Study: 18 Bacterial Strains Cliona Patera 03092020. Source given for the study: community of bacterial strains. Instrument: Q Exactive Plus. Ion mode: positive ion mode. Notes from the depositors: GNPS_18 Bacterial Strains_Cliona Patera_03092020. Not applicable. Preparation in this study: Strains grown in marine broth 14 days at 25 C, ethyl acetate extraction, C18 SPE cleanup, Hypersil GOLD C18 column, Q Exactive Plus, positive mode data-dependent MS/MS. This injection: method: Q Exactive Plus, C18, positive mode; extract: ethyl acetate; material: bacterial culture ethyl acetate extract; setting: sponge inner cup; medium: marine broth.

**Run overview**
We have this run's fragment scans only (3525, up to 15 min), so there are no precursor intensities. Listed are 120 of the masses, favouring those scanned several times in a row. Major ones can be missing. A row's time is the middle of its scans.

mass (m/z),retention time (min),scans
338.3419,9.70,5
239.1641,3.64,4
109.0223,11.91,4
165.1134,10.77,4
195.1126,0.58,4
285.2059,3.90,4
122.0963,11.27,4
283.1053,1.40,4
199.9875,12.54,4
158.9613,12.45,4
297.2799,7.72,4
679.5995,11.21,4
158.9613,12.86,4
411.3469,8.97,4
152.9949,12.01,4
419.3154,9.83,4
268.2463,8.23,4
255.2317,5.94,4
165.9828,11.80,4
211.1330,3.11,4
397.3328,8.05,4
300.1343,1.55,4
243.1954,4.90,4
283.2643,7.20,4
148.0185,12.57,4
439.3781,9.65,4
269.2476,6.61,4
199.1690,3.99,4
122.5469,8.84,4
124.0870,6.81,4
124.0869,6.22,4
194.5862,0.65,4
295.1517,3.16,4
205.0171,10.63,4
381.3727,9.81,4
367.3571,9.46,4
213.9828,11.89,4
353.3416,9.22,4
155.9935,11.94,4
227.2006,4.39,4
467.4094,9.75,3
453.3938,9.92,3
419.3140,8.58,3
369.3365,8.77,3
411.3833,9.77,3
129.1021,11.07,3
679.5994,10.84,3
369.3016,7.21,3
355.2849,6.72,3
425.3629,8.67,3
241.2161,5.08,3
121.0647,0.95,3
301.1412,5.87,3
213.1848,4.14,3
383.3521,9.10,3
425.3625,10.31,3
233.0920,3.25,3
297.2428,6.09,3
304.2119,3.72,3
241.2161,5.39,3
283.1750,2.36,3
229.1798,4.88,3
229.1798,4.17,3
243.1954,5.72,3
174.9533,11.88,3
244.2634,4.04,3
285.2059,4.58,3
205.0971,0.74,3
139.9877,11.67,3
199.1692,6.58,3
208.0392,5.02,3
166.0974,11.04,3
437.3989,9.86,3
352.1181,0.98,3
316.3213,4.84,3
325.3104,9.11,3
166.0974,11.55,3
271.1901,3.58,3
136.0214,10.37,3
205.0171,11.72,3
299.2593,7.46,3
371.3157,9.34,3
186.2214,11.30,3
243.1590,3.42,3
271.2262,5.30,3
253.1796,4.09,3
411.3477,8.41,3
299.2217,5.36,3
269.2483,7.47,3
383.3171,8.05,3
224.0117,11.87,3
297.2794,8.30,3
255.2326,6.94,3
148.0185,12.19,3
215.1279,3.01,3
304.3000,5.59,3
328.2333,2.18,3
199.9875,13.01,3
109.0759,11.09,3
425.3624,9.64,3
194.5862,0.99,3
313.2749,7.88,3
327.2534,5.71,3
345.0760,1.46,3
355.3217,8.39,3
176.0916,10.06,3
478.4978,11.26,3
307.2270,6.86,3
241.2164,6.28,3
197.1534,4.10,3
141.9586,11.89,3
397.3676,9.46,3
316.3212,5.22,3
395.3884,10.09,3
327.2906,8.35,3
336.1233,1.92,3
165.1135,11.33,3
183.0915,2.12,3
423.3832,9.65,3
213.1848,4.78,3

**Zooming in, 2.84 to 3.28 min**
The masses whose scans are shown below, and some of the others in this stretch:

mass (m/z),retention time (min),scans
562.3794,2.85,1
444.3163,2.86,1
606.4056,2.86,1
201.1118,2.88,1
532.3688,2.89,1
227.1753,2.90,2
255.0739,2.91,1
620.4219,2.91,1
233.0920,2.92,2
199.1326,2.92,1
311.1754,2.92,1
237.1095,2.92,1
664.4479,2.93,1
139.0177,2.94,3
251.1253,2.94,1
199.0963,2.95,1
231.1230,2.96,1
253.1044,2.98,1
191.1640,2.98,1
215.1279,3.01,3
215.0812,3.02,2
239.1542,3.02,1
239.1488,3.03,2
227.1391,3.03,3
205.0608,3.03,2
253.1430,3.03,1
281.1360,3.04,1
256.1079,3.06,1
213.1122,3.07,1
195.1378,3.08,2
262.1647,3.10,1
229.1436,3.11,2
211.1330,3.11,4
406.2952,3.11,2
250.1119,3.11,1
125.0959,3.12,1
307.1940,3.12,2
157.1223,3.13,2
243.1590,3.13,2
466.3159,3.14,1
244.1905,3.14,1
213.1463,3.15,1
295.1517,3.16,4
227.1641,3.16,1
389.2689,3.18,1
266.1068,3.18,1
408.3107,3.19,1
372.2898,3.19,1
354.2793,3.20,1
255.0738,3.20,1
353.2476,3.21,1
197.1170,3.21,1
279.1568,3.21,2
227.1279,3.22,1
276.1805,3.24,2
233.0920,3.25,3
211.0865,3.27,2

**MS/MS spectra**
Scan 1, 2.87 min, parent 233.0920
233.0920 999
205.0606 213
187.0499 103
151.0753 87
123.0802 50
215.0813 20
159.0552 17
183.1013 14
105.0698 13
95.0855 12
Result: Losses from the precursor: C2H4 to 205.0606, C2H6O to 187.0499. Fragments: 205.0606 C10H9N2O3+, 187.0499 C10H7N2O2+, 151.0753 C9H11O2+, 123.0802 C8H11O+. Likely nalidixic acid, CCn1cc(C(=O)O)c(=O)c2ccc(C)nc21 (C12H12N2O3, [M+H]+). Class: Diazanaphthalenes.
Possible structures for C12H12N2O3 [M+H]+ (probability): nalidixic acid, CCn1cc(C(=O)O)c(=O)c2ccc(C)nc21 (0.84); 1-ethyl-7-methyl-4-oxo-1,8-naphthyridine-2-carboxylic acid, CCn1c(C(=O)O)cc(=O)c2ccc(C)nc21 (0.07); something else (0.09)

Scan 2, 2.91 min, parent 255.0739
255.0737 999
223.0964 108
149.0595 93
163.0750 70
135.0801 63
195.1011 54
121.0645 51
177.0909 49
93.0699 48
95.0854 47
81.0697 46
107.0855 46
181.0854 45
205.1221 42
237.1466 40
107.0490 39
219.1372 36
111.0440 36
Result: Appears at about the same time as scan 1, and together they fit one molecule, C12H12N2O3, as [M+H]+ there and [M+Na]+ here. The ion is then C12H12N2NaO3+.

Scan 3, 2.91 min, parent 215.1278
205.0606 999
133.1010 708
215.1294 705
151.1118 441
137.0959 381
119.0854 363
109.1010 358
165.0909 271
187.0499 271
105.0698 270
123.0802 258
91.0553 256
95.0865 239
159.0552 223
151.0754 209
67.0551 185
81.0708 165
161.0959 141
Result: Losses from the precursor: 3 H2O to 161.0959, CH2O2 + H2O to 151.1118. Fragments with one fitting formula: 151.1118 C10H15O+, 109.1010 C8H13+.

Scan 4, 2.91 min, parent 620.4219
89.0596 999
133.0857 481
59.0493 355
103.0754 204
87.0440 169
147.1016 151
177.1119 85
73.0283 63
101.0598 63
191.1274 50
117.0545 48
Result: Fragment formulas: 133.0857 C6H13O3+, 89.0596 C4H9O2+. C28H62NO13+; most likely C28H58O13 as [M+NH4]+. No structure assigned. Class: Organooxygen compounds.

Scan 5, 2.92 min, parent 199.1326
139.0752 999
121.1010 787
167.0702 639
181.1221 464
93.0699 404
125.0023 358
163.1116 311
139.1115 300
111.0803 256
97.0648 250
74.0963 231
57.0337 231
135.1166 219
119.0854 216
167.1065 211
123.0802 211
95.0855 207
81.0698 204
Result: Losses from the precursor: H2O to 181.1221, 2 H2O to 163.1116, C2H4O2 to 139.1115, CH2O2 + H2O to 135.1166. Peaks explained: 181.1221 C11H17O2+, 163.1116 C11H15O+, 139.1115 C9H15O+, 139.0752 C8H11O2+, 111.0803 C7H11O+, 93.0699 C7H9+. C11H19O3+; most likely C11H18O3 as [M+H]+. No structure assigned.

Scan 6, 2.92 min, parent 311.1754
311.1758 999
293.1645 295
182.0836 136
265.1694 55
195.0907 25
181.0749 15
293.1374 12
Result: Peaks explained: 293.1645 C19H21N2O+, 265.1694 C18H21N2+. C19H23N2O2+; most likely C19H22N2O2 as [M+H]+. No structure assigned.
Possible structures for C19H22N2O2 [M+H]+ (probability): O=C(O)CCCCCCCc1nccc2c1[nH]c1ccccc12 (in silico) (0.17); 9-cyclopenta[f]indazol-3-ylnonanoic acid, O=C(O)CCCCCCCCC1=NN=c2cc3c(cc21)=CC=C3 (0.12); something else (0.71)

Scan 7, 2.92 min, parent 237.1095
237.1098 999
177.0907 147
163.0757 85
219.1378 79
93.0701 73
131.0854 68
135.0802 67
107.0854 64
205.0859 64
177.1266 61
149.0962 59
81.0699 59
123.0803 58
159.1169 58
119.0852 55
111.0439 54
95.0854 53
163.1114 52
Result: C11H18NaO4+; most likely C11H18O4 as [M+Na]+. No structure assigned. Another ion of the same compound would help confirm this.

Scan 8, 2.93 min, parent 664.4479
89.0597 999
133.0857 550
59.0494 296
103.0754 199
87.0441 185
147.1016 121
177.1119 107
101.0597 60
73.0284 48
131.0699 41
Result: Fragment formulas: 133.0857 C6H13O3+, 89.0597 C4H9O2+, 59.0494 C3H7O+. C30H66NO14+; most likely C30H62O14 as [M+NH4]+. No structure assigned. Class: Organooxygen compounds.

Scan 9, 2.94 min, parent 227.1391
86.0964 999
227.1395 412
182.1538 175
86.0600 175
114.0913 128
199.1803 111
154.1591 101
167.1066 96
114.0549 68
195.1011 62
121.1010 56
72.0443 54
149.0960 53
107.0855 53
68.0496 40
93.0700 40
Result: Assigned ions: 167.1066 C10H15O2+, 114.0913 C6H12NO+, 86.0964 C5H12N+, 86.0600 C4H8NO+. C11H19N2O3+; most likely C11H18N2O3 as [M+H]+. No structure assigned. Class: Carboxylic acids and derivatives.
Possible structures for C11H18N2O3 [M+H]+ (probability): cyclo(L-Leu-L-4-Hyp), CC(C)CC1NC(=O)C2CC(O)CN2C1=O (0.15); CC(C)CC1NC(=O)C2C(O)CCN2C1=O (0.11); CCC(C)C1NC(=O)C2CC(O)CN2C1=O (0.06); CCC(C)C1NC(=O)C2C(O)CCN2C1=O (0.04); CC(C)CC1N=C(O)C2CCC(O)N2C1=O (0.03); something else (0.61)

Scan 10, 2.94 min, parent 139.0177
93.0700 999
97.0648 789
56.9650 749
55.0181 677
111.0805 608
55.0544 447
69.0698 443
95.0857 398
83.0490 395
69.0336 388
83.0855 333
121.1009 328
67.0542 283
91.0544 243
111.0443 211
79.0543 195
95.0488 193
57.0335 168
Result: Reads as calcium adduct ion (CaC4H7N2O+). This scan alone may not settle the call.

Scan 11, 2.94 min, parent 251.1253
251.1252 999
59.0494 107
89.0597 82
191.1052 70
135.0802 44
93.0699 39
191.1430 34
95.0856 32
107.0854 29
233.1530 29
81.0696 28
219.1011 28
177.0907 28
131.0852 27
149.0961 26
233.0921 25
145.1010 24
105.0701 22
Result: Losses from the precursor: C2H4O2 to 191.1052. Assigned product ions: 89.0597 C4H9O2+, 59.0494 C3H7O+. Ion formula probably C12H20NaO4+.

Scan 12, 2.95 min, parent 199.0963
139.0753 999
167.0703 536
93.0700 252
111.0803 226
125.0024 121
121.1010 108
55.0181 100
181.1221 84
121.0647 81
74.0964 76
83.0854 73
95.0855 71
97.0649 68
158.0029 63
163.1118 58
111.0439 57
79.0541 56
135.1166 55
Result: Losses from the precursor: CH4O to 167.0703, C2H4O2 to 139.0753. Peaks explained: 167.0703 C9H11O3+, 139.0753 C8H11O2+, 121.0647 C8H9O+, 111.0803 C7H11O+, 93.0700 C7H9+, 55.0181 C3H3O+. C10H15O4+; most likely C10H14O4 as [M+H]+. No structure assigned.

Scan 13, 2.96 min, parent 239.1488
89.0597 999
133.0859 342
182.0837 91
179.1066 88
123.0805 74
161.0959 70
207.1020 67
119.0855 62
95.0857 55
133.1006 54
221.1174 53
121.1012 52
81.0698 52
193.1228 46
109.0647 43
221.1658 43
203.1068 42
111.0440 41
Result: Fragments with one fitting formula: 133.0859 C6H13O3+, 89.0597 C4H9O2+. Candidate ion formulas, none certain: C10H23O6+, score 0.29.

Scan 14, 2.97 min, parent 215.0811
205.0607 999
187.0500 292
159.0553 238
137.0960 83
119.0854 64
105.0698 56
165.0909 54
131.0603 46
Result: Losses from the precursor: C2H4 to 187.0500. Fragment formulas: 187.0500 C10H7N2O2+, 159.0553 C9H7N2O+. nalidixic acid, CCn1cc(C(=O)O)c(=O)c2ccc(C)nc21; C12H12N2O3, [M+H-H2O]+. No standard was run. Much of the strong signal is not assigned to this ion.

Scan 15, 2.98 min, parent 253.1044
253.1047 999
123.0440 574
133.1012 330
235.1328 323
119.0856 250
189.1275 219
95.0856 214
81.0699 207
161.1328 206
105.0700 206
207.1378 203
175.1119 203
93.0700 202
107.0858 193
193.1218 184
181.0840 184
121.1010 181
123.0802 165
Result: C11H18NaO5+; most likely C11H18O5 as [M+Na]+. No structure assigned. Another ion of the same compound would help confirm this.

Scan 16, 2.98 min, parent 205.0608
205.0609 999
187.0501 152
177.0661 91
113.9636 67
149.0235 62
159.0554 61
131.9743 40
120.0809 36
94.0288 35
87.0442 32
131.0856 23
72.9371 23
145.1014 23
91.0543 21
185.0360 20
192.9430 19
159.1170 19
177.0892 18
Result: Losses from the precursor: H2O to 187.0501, CO to 177.0661, CH2O2 to 159.0554. Assigned ions: 187.0501 C10H7N2O2+, 177.0661 C9H9N2O2+. Ion formula probably C10H9N2O3+.

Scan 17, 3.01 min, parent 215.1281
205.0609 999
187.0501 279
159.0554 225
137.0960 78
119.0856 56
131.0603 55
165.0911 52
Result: Elutes with scan 7, and the two masses fit one molecule, C11H18O4, as [M+Na]+ there and [M+H]+ here. The ion is then C11H19O4+.

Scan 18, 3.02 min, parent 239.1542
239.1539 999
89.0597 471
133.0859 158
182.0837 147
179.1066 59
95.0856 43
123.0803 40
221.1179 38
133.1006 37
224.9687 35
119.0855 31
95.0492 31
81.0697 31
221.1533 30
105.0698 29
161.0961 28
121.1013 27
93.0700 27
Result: Assigned product ions: 133.1006 C10H13+, 95.0856 C7H11+. Ion formula probably C16H19N2+.

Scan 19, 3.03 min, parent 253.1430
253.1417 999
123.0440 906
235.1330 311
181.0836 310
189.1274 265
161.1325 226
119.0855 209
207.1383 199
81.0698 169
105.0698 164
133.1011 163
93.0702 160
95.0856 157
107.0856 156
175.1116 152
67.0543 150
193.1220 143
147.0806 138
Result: Losses from the precursor: H2O to 235.1330, CH2O2 to 207.1383, CH2O2 + H2O to 189.1274, C6H10O4 to 107.0856. Fragments with one fitting formula: 161.1325 C12H17+, 123.0440 C7H7O2+, 119.0855 C9H11+, 105.0698 C8H9+, 81.0698 C6H9+.

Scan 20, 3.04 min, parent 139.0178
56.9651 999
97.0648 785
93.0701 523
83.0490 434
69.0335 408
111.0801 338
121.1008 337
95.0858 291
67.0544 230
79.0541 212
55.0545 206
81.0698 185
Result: Reads as calcium adduct ion (CaC4H7N2O+). This scan alone may not settle the call.

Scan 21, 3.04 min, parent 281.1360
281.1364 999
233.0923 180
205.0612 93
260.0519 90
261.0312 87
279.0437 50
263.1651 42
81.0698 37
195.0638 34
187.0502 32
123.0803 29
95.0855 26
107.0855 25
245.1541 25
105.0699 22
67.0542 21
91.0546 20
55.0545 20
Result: Ion formula probably C13H22NaO5+. Another ion of the same compound would help confirm this.

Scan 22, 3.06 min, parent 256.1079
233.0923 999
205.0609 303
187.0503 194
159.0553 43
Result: The ion is C14H14N3O2+. Another ion of the same compound would help confirm this. Much of the strong signal is not assigned to this ion.

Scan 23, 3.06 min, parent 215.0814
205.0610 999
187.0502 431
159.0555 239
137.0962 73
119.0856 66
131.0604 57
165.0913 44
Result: Losses from the precursor: C2H4 to 187.0502. Assigned product ions: 187.0502 C10H7N2O2+, 159.0555 C9H7N2O+. nalidixic acid, CCn1cc(C(=O)O)c(=O)c2ccc(C)nc21; C12H12N2O3, [M+H-H2O]+. No standard was run. Much of the strong signal is not assigned to this ion.

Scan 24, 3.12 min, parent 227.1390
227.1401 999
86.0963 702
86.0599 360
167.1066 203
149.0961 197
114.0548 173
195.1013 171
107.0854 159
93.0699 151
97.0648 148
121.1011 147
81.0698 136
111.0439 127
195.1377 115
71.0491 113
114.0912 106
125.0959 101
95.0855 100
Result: Fragment formulas: 167.1066 C10H15O2+, 86.0963 C5H12N+, 86.0599 C4H8NO+. The ion is C11H19N2O3+. Class: Carboxylic acids and derivatives.

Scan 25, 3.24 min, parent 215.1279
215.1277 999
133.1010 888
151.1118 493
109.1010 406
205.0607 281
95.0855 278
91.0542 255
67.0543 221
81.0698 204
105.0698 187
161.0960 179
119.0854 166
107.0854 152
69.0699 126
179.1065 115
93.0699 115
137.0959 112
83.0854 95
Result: This mass peaks at the same time as that of scan 7, and together they fit one molecule, C11H18O4, as [M+Na]+ there and [M+H]+ here. The ion is then C11H19O4+.

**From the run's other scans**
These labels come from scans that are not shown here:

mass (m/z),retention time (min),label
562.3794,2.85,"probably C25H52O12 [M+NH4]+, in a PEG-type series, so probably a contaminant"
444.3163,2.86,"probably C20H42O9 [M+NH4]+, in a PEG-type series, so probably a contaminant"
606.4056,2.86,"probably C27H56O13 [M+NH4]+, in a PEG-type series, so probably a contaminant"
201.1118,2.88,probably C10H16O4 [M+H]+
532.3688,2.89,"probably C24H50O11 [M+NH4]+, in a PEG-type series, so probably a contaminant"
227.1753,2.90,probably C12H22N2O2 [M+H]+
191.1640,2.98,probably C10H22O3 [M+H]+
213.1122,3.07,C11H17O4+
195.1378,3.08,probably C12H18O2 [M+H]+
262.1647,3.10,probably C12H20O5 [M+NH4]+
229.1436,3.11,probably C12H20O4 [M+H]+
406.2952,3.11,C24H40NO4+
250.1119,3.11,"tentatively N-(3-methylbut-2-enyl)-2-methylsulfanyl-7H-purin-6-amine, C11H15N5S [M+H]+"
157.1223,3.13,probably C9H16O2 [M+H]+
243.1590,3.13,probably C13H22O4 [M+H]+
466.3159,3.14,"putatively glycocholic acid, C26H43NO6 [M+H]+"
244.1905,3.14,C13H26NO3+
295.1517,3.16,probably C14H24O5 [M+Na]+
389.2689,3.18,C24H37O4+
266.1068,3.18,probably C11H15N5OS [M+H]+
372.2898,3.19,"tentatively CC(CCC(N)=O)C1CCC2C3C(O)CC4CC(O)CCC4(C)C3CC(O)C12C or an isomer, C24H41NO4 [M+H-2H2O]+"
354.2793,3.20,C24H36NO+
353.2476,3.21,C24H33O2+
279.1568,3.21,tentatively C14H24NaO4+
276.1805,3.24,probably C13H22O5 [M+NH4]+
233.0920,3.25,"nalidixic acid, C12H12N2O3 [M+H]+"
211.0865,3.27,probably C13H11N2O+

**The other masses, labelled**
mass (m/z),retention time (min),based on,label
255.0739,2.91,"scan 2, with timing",probably [M+Na]+ of the molecule that gives 233.0920 (likely nalidixic acid)
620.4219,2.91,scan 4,"probably C28H58O13 [M+NH4]+, in a PEG-type series, so probably a contaminant"
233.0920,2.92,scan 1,"likely nalidixic acid, C12H12N2O3 [M+H]+"
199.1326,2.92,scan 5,probably C11H18O3 [M+H]+
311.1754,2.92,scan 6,probably C19H22N2O2 [M+H]+
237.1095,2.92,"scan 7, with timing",probably [M+Na]+ of the molecule that gives 215.1279 (C11H18O4)
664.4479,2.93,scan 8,"probably C30H62O14 [M+NH4]+, in a PEG-type series, so probably a contaminant"
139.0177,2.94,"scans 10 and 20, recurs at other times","probably a calcium adduct ion (perhaps background, or a peak's tail)"
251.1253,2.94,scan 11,tentatively C12H20NaO4+
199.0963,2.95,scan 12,probably C10H14O4 [M+H]+
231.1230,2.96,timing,probably [M+H]+ of the molecule that gives 253.1044 (C11H18O5)
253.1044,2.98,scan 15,probably C11H18O5 [M+Na]+
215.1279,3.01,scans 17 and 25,probably C11H18O4 [M+H]+
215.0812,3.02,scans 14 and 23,"likely nalidixic acid, C12H12N2O3 [M+H-H2O]+ (the spectrum may be mixed)"
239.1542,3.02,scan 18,tentatively C16H19N2+
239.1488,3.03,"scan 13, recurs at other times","unlabelled (perhaps background, or a peak's tail)"
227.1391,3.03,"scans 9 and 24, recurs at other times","probably C11H18N2O3 [M+H]+ (perhaps background, or a peak's tail)"
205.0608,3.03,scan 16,tentatively C10H9N2O3+
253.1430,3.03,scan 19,unlabelled
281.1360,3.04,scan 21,tentatively C13H22NaO5+
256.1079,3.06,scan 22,probably C14H14N3O2+ (the spectrum may be mixed)
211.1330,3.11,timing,probably [M+H-H2O]+ of the molecule that gives 229.1436 (C12H20O4)
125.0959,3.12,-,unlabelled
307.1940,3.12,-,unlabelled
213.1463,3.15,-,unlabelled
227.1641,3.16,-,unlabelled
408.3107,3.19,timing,probably [M+H]+ of the molecule that gives 372.2898 (C24H41NO4)
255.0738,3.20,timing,probably [M+Na]+ of the molecule that gives 233.0920 (nalidixic acid)
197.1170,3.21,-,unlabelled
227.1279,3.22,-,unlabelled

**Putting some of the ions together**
- At 2.92 min, 2 masses probably come from one molecule, likely nalidixic acid (C12H12N2O3): 233.0920 [M+H]+ and 255.0739 [M+Na]+.
- At 2.98 min, 2 masses probably come from one molecule, C11H18O5: 253.1044 [M+Na]+ and 231.1230 [M+H]+.
- At 3.01 min, 2 masses probably come from one molecule, C11H18O4: 215.1279 [M+H]+ and 237.1095 [M+Na]+.
- At 3.11 min, 2 masses probably come from one molecule, C12H20O4: 229.1436 [M+H]+ and 211.1330 [M+H-H2O]+.
- At 3.19 min, 2 masses probably come from one molecule, tentatively CC(CCC(N)=O)C1CCC2C3C(O)CC4CC(O)CCC4(C)C3CC(O)C12C or an isomer (C24H41NO4): 372.2898 [M+H-2H2O]+ and 408.3107 [M+H]+.
- At 3.25 min, 2 masses probably come from one molecule, nalidixic acid (C12H12N2O3): 233.0920 [M+H]+ and 255.0738 [M+Na]+.